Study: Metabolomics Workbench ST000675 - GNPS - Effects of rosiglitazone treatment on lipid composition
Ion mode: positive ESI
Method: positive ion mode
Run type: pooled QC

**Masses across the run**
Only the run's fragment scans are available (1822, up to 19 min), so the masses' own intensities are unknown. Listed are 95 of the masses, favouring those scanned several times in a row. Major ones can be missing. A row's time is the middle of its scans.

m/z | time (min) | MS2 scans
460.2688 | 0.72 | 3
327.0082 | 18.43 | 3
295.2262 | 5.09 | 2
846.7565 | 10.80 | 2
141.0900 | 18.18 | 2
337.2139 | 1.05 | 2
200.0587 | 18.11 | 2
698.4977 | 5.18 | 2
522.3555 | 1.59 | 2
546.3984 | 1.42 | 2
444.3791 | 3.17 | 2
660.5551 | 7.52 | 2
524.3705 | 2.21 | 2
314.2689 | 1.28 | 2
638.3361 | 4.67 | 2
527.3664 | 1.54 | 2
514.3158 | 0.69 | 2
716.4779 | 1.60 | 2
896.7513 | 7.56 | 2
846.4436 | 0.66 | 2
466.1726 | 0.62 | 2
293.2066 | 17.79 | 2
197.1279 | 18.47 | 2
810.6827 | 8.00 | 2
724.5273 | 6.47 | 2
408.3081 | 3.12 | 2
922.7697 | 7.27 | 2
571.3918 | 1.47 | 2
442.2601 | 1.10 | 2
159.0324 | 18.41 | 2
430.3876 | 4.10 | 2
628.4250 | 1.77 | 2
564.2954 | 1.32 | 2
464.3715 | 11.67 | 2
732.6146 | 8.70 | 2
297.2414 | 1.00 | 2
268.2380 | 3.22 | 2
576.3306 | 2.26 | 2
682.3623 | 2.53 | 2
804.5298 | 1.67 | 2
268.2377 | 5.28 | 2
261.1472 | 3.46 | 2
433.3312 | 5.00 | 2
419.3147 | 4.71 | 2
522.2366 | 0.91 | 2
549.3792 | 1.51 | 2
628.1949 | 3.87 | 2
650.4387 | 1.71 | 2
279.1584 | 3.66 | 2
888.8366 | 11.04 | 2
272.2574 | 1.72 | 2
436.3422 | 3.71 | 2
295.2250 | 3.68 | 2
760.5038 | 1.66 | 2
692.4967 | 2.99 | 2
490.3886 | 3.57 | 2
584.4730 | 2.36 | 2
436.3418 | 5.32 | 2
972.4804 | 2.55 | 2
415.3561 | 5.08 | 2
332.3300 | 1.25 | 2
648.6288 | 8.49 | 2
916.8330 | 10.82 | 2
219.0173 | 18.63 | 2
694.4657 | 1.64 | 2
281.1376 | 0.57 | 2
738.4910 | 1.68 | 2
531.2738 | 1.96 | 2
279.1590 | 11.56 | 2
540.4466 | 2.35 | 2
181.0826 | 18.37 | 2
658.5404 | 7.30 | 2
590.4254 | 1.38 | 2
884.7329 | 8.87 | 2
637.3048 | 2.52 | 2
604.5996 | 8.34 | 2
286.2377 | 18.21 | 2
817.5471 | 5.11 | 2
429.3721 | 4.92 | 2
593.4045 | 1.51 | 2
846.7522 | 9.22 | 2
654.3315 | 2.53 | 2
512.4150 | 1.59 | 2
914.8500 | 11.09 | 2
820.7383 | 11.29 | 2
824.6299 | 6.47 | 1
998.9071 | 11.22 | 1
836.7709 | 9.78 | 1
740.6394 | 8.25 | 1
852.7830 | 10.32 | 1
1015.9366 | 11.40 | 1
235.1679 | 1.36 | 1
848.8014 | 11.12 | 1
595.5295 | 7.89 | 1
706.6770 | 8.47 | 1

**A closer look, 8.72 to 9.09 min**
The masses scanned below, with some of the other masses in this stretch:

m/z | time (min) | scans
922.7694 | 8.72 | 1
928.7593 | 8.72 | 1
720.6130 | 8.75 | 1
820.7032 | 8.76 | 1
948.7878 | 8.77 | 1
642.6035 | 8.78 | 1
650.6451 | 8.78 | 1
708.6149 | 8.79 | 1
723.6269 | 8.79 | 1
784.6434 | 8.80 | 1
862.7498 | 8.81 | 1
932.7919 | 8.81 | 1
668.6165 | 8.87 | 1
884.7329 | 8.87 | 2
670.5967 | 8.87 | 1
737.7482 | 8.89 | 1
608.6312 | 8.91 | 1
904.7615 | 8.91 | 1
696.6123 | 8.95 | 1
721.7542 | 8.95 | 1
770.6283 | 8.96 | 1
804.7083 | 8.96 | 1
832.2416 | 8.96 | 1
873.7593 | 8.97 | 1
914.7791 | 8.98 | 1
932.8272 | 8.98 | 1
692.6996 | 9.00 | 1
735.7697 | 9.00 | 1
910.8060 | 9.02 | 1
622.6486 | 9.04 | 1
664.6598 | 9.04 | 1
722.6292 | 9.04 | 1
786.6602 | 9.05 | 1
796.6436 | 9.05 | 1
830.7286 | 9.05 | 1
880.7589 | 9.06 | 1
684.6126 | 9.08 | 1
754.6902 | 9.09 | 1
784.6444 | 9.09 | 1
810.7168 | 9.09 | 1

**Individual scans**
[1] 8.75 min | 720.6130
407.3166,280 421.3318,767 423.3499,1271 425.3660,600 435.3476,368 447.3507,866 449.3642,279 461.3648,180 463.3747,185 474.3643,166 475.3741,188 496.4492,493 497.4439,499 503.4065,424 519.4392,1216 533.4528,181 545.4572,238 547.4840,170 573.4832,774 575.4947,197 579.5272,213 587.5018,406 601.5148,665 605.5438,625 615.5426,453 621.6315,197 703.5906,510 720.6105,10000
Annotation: Composition C44H82NO6+; not identified further. Confidence 0.94. Likely class: Glycerolipids.
Annotated peaks: 407.3166 = C25H43O4+ | 421.3318 = C26H45O4+ | 423.3499 = C26H47O4+ | 425.3660 = C26H49O4+ | 435.3476 = C27H47O4+ | 447.3507 = C28H47O4+ | 449.3642 = C28H49O4+ | 461.3648 = C29H49O4+ | 503.4065 = C32H55O4+ | 519.4392 = C33H59O4+ | 533.4528 = C34H61O4+ | 545.4572 = C35H61O4+ | 587.5018 = C38H67O4+ | 703.5906 = C44H79O6+ (NH3 lost) | 720.6105 = precursor

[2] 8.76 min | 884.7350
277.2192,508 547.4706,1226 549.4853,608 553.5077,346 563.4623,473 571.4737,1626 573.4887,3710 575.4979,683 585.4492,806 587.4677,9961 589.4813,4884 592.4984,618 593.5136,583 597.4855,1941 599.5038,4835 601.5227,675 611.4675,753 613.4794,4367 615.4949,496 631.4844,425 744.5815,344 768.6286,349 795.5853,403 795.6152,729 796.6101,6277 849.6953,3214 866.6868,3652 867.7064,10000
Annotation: Likely formula C55H94O7 ([M+NH4]+, ion C55H98NO7+). Confidence 0.95.
Annotated peaks: 547.4706 = C35H63O4+ | 549.4853 = C35H65O4+ | 571.4737 = C37H63O4+ | 573.4887 = C37H65O4+ | 585.4492 = C37H61O5+ | 587.4677 = C37H63O5+ | 589.4813 = C37H65O5+ | 592.4984 = C36H66NO5+ | 593.5136 = C37H69O5+ | 597.4855 = C39H65O4+ | 599.5038 = C39H67O4+ | 601.5227 = C39H69O4+ | 611.4675 = C39H63O5+ | 613.4794 = C39H65O5+ | 615.4949 = C39H67O5+ | 849.6953 = C55H93O6+ (H2O + NH3 lost) | 867.7064 = C55H95O7+ (NH3 lost)

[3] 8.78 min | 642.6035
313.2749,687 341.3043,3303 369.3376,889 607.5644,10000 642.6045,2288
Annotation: [M+NH4]+ of DG 18:0_18:0, C39H76O5 (rule-based lipid annotation).
Annotated peaks: 313.2749 = C19H37O3+ | 341.3043 = C21H41O3+ | 369.3376 = C23H45O3+ | 607.5644 = C39H75O4+ (H2O + NH3 lost) | 642.6045 = precursor

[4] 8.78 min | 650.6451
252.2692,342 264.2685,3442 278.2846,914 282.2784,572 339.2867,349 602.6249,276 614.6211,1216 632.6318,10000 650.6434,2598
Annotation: Cer 18:1;O2/24:0, C42H83NO3, [M+H]+; ceramide by its class-specific fragments.
Annotated peaks: 264.2685 = C18H34N+ | 278.2846 = C19H36N+ | 282.2784 = C18H36NO+ | 614.6211 = C42H80NO+ (2 H2O lost) | 632.6318 = C42H82NO2+ (H2O lost) | 650.6434 = precursor

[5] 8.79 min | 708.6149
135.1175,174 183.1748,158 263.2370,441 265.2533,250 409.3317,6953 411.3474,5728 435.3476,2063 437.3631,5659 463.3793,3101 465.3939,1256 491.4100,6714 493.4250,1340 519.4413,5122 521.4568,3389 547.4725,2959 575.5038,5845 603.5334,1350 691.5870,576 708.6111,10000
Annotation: triacylglycerol; TG 40:2; C43H78O6; [M+NH4]+. Only the total of carbons and double bonds is known.
Annotated peaks: 263.2370 = C18H31O+ | 409.3317 = C25H45O4+ | 411.3474 = C25H47O4+ | 435.3476 = C27H47O4+ | 437.3631 = C27H49O4+ | 463.3793 = C29H51O4+ | 465.3939 = C29H53O4+ | 491.4100 = C31H55O4+ | 493.4250 = C31H57O4+ | 519.4413 = C33H59O4+ | 521.4568 = C33H61O4+ | 547.4725 = C35H63O4+ | 575.5038 = C37H67O4+ | 603.5334 = C39H71O4+ | 691.5870 = C43H79O6+ (NH3 lost) | 708.6111 = precursor

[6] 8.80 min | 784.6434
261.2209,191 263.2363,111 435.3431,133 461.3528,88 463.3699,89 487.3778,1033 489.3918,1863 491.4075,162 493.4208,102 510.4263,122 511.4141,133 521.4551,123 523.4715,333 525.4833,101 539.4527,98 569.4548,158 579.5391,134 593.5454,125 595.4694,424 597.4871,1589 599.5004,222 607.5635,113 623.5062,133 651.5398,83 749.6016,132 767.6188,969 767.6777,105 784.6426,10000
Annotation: Lipid: TG 46:6 (C49H82O6, [M+NH4]+). Only the total of carbons and double bonds is known.
Annotated peaks: 261.2209 = C18H29O+ | 263.2363 = C18H31O+ | 487.3778 = C31H51O4+ | 489.3918 = C31H53O4+ | 491.4075 = C31H55O4+ | 511.4141 = C34H55O3+ | 521.4551 = C33H61O4+ | 523.4715 = C33H63O4+ | 569.4548 = C37H61O4+ | 595.4694 = C39H63O4+ | 597.4871 = C39H65O4+ | 599.5004 = C39H67O4+ | 607.5635 = C39H75O4+ | 623.5062 = C41H67O4+ | 651.5398 = C43H71O4+ | 767.6188 = C49H83O6+ (NH3 lost) | 784.6426 = precursor

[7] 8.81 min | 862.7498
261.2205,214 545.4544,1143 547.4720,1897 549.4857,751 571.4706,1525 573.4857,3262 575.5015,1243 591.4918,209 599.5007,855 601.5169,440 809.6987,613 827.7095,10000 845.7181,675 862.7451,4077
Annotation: Likely formula C53H96O7 ([M+NH4]+, ion C53H100NO7+). Confidence 0.92.
Annotated peaks: 545.4544 = C35H61O4+ | 547.4720 = C35H63O4+ | 549.4857 = C35H65O4+ | 573.4857 = C37H65O4+ | 575.5015 = C37H67O4+ | 601.5169 = C39H69O4+ | 809.6987 = C53H93O5+ (2 H2O + NH3 lost) | 827.7095 = C53H95O6+ (H2O + NH3 lost) | 845.7181 = C53H97O7+ (NH3 lost) | 862.7451 = precursor

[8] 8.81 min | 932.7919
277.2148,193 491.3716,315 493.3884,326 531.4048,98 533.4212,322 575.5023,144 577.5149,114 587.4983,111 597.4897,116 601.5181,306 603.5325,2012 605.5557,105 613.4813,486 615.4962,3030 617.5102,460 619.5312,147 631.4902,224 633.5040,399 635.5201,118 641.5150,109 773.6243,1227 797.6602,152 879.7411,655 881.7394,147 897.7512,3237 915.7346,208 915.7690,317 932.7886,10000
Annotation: Tentative: TG 54:4;O2 (C57H102O8, [M+NH4]+). Class: triacylglycerol.
Annotated peaks: 277.2148 = C18H29O2+ | 493.3884 = C30H53O5+ | 603.5325 = C39H71O4+ | 879.7411 = C57H99O6+ (2 H2O + NH3 lost) | 897.7512 = C57H101O7+ (H2O + NH3 lost) | 932.7886 = precursor

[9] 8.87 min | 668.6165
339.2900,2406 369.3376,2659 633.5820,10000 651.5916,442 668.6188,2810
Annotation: diacylglycerol; DG 18:1_20:0; C41H78O5; [M+NH4]+. Chain lengths come from the fragments; sn-positions and double-bond positions are open.
Annotated peaks: 339.2900 = C21H39O3+ | 369.3376 = C23H45O3+ | 633.5820 = C41H77O4+ (H2O + NH3 lost) | 651.5916 = C41H79O5+ (NH3 lost) | 668.6188 = precursor

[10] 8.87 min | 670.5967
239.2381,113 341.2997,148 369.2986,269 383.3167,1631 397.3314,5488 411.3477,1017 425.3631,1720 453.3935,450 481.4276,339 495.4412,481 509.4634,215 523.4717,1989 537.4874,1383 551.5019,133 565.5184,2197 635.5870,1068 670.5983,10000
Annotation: [M+NH4]+ of TG 37:0, C40H76O6 (rule-based lipid annotation).
Annotated peaks: 369.2986 = C22H41O4+ | 383.3167 = C23H43O4+ | 397.3314 = C24H45O4+ | 411.3477 = C25H47O4+ | 425.3631 = C26H49O4+ | 453.3935 = C28H53O4+ | 481.4276 = C30H57O4+ | 495.4412 = C31H59O4+ | 523.4717 = C33H63O4+ | 537.4874 = C34H65O4+ | 565.5184 = C36H69O4+ | 670.5983 = precursor

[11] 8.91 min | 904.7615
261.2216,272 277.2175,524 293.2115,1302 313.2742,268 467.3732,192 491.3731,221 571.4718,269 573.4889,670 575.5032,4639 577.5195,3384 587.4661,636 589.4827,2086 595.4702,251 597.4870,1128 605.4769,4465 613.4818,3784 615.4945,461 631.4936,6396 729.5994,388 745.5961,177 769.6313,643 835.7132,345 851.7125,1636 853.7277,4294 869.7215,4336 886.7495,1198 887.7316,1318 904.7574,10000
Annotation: Best ion formula, uncertain: C55H102NO8+.
Annotated peaks: 261.2216 = C18H29O+ | 277.2175 = C18H29O2+ | 293.2115 = C18H29O3+ | 313.2742 = C19H37O3+ | 571.4718 = C37H63O4+ | 573.4889 = C37H65O4+ | 575.5032 = C37H67O4+ | 577.5195 = C37H69O4+ | 587.4661 = C37H63O5+ | 589.4827 = C37H65O5+ | 605.4769 = C37H65O6+ | 615.4945 = C39H67O5+ | 631.4936 = C39H67O6+ | 729.5994 = C46H81O6+ | 851.7125 = C55H95O6+ (2 H2O + NH3 lost) | 869.7215 = C55H97O7+ (H2O + NH3 lost) | 886.7495 = C55H100NO7+ (H2O lost) | 887.7316 = C55H99O8+ (NH3 lost) | 904.7574 = precursor

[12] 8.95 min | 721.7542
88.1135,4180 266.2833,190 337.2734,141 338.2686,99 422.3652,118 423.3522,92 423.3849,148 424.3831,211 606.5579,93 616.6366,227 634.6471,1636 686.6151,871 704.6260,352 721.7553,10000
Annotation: Small ions: 88.1135 C5H14N+. Candidate ion formulas, none certain: C47H97N2O2+ 0.48.

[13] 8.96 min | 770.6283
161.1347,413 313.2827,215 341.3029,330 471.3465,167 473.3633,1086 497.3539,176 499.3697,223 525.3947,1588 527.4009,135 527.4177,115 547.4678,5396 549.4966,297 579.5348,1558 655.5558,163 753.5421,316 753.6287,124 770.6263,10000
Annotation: Best ion formula, uncertain: C48H84NO6+.

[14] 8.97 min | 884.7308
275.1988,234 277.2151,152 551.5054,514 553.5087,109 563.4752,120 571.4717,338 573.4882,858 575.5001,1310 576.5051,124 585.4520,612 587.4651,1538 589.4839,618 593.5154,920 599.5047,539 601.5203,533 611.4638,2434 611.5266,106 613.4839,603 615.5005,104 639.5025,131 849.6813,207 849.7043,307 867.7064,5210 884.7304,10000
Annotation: Likely formula C55H94O7 ([M+NH4]+, ion C55H98NO7+). Confidence 0.95. Likely class: Glycerolipids.
Annotated peaks: 275.1988 = C18H27O2+ | 551.5054 = C35H67O4+ | 571.4717 = C37H63O4+ | 573.4882 = C37H65O4+ | 575.5001 = C37H67O4+ | 585.4520 = C37H61O5+ | 587.4651 = C37H63O5+ | 589.4839 = C37H65O5+ | 593.5154 = C37H69O5+ | 599.5047 = C39H67O4+ | 601.5203 = C39H69O4+ | 611.4638 = C39H63O5+ | 613.4839 = C39H65O5+ | 849.7043 = C55H93O6+ (H2O + NH3 lost) | 867.7064 = C55H95O7+ (NH3 lost) | 884.7304 = precursor

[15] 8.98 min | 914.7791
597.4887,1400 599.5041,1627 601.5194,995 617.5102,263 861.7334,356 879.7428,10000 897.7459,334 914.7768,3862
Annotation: Best ion formula, uncertain: C57H104NO7+.
Annotated peaks: 597.4887 = C39H65O4+ | 599.5041 = C39H67O4+ | 601.5194 = C39H69O4+ | 879.7428 = C57H99O6+ (H2O + NH3 lost) | 914.7768 = precursor

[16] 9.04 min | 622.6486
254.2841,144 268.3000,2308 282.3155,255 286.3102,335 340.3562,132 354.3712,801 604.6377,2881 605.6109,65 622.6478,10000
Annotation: Likely formula C41H83NO2 ([M+H]+, ion C41H84NO2+). Confidence 0.99. Likely class: Fatty Acyls.
Candidates for C41H83NO2 [M+H]+, with the chance of each: CCCCCCCCCCCCCCCCCCCCCCC(=O)NC(C)C(O)CCCCCCCCCCCCCCC (in silico), p=0.19 | other, p=0.81
Annotated peaks: 254.2841 = C17H36N+ | 268.3000 = C18H38N+ | 282.3155 = C19H40N+ | 286.3102 = C18H40NO+ | 340.3562 = C22H46NO+ | 354.3712 = C23H48NO+ | 604.6377 = C41H82NO+ (H2O lost) | 622.6478 = precursor

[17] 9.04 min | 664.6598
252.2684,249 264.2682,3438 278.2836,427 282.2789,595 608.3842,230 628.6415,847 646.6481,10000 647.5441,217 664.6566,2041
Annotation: ceramide; Cer 18:1;O2/25:0; C43H85NO3; [M+H]+.
Annotated peaks: 264.2682 = C18H34N+ | 278.2836 = C19H36N+ | 282.2789 = C18H36NO+ | 628.6415 = C43H82NO+ (2 H2O lost) | 646.6481 = C43H84NO2+ (H2O lost) | 664.6566 = precursor

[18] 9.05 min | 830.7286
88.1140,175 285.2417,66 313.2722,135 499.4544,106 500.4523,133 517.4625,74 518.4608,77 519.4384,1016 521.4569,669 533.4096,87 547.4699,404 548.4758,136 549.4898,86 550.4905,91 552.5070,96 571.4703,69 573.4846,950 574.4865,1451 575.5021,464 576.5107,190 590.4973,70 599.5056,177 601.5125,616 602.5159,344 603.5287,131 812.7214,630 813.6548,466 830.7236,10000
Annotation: Best ion formula, uncertain: C52H96NO6+. Confidence 0.64. Likely class: Glycerolipids.
Annotated peaks: 285.2417 = C17H33O3+ | 313.2722 = C19H37O3+ | 499.4544 = C34H59O2+ | 517.4625 = C34H61O3+ | 518.4608 = C33H60NO3+ | 519.4384 = C33H59O4+ | 521.4569 = C33H61O4+ | 547.4699 = C35H63O4+ | 549.4898 = C35H65O4+ | 571.4703 = C37H63O4+ | 573.4846 = C37H65O4+ | 574.4865 = C36H64NO4+ | 575.5021 = C37H67O4+ | 599.5056 = C39H67O4+ | 602.5159 = C38H68NO4+ | 830.7236 = precursor

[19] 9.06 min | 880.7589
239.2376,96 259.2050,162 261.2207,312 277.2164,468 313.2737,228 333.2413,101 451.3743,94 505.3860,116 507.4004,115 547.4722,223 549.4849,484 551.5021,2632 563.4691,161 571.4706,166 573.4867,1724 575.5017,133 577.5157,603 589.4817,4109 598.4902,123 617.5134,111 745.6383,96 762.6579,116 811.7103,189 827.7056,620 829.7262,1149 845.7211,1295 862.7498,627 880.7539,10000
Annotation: Composition C53H102NO8+; not identified further.

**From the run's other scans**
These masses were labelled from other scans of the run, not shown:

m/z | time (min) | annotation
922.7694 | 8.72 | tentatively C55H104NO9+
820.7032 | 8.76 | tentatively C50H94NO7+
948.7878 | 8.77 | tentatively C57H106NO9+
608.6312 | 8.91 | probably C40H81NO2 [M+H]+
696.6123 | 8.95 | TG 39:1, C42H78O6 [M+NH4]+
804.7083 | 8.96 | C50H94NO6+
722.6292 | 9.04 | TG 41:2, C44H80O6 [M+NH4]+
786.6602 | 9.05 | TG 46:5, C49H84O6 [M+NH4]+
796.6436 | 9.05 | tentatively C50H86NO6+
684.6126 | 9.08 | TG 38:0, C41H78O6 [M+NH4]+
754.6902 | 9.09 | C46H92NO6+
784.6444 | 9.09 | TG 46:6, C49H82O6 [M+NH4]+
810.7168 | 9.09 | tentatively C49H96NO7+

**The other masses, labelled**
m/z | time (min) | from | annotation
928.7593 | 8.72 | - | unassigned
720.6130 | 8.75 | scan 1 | C44H82NO6+
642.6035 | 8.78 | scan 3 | DG 18:0_18:0, C39H76O5 [M+NH4]+
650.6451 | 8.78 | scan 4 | Cer 18:1;O2/24:0, C42H83NO3 [M+H]+
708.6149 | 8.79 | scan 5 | TG 40:2, C43H78O6 [M+NH4]+
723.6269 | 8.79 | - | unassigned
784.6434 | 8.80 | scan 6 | TG 46:6, C49H82O6 [M+NH4]+
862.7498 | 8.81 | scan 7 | probably C53H96O7 [M+NH4]+
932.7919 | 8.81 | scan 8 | tentatively TG 54:4;O2 or an isomer, C57H102O8 [M+NH4]+
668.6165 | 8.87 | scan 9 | DG 18:1_20:0, C41H78O5 [M+NH4]+
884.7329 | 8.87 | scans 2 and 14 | probably C55H94O7 [M+NH4]+
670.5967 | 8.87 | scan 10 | TG 37:0, C40H76O6 [M+NH4]+
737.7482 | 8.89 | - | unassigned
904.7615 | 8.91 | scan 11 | tentatively C55H102NO8+
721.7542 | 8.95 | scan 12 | unassigned
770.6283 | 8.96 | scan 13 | tentatively C48H84NO6+
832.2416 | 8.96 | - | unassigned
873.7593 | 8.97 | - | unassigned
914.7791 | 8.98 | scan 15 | tentatively C57H104NO7+
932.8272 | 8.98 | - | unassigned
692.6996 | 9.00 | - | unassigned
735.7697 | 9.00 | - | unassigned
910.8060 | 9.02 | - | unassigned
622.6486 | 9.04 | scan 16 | probably C41H83NO2 [M+H]+
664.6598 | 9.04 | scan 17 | Cer 18:1;O2/25:0, C43H85NO3 [M+H]+
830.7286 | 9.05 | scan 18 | tentatively C52H96NO6+
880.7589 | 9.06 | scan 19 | probably C53H102NO8+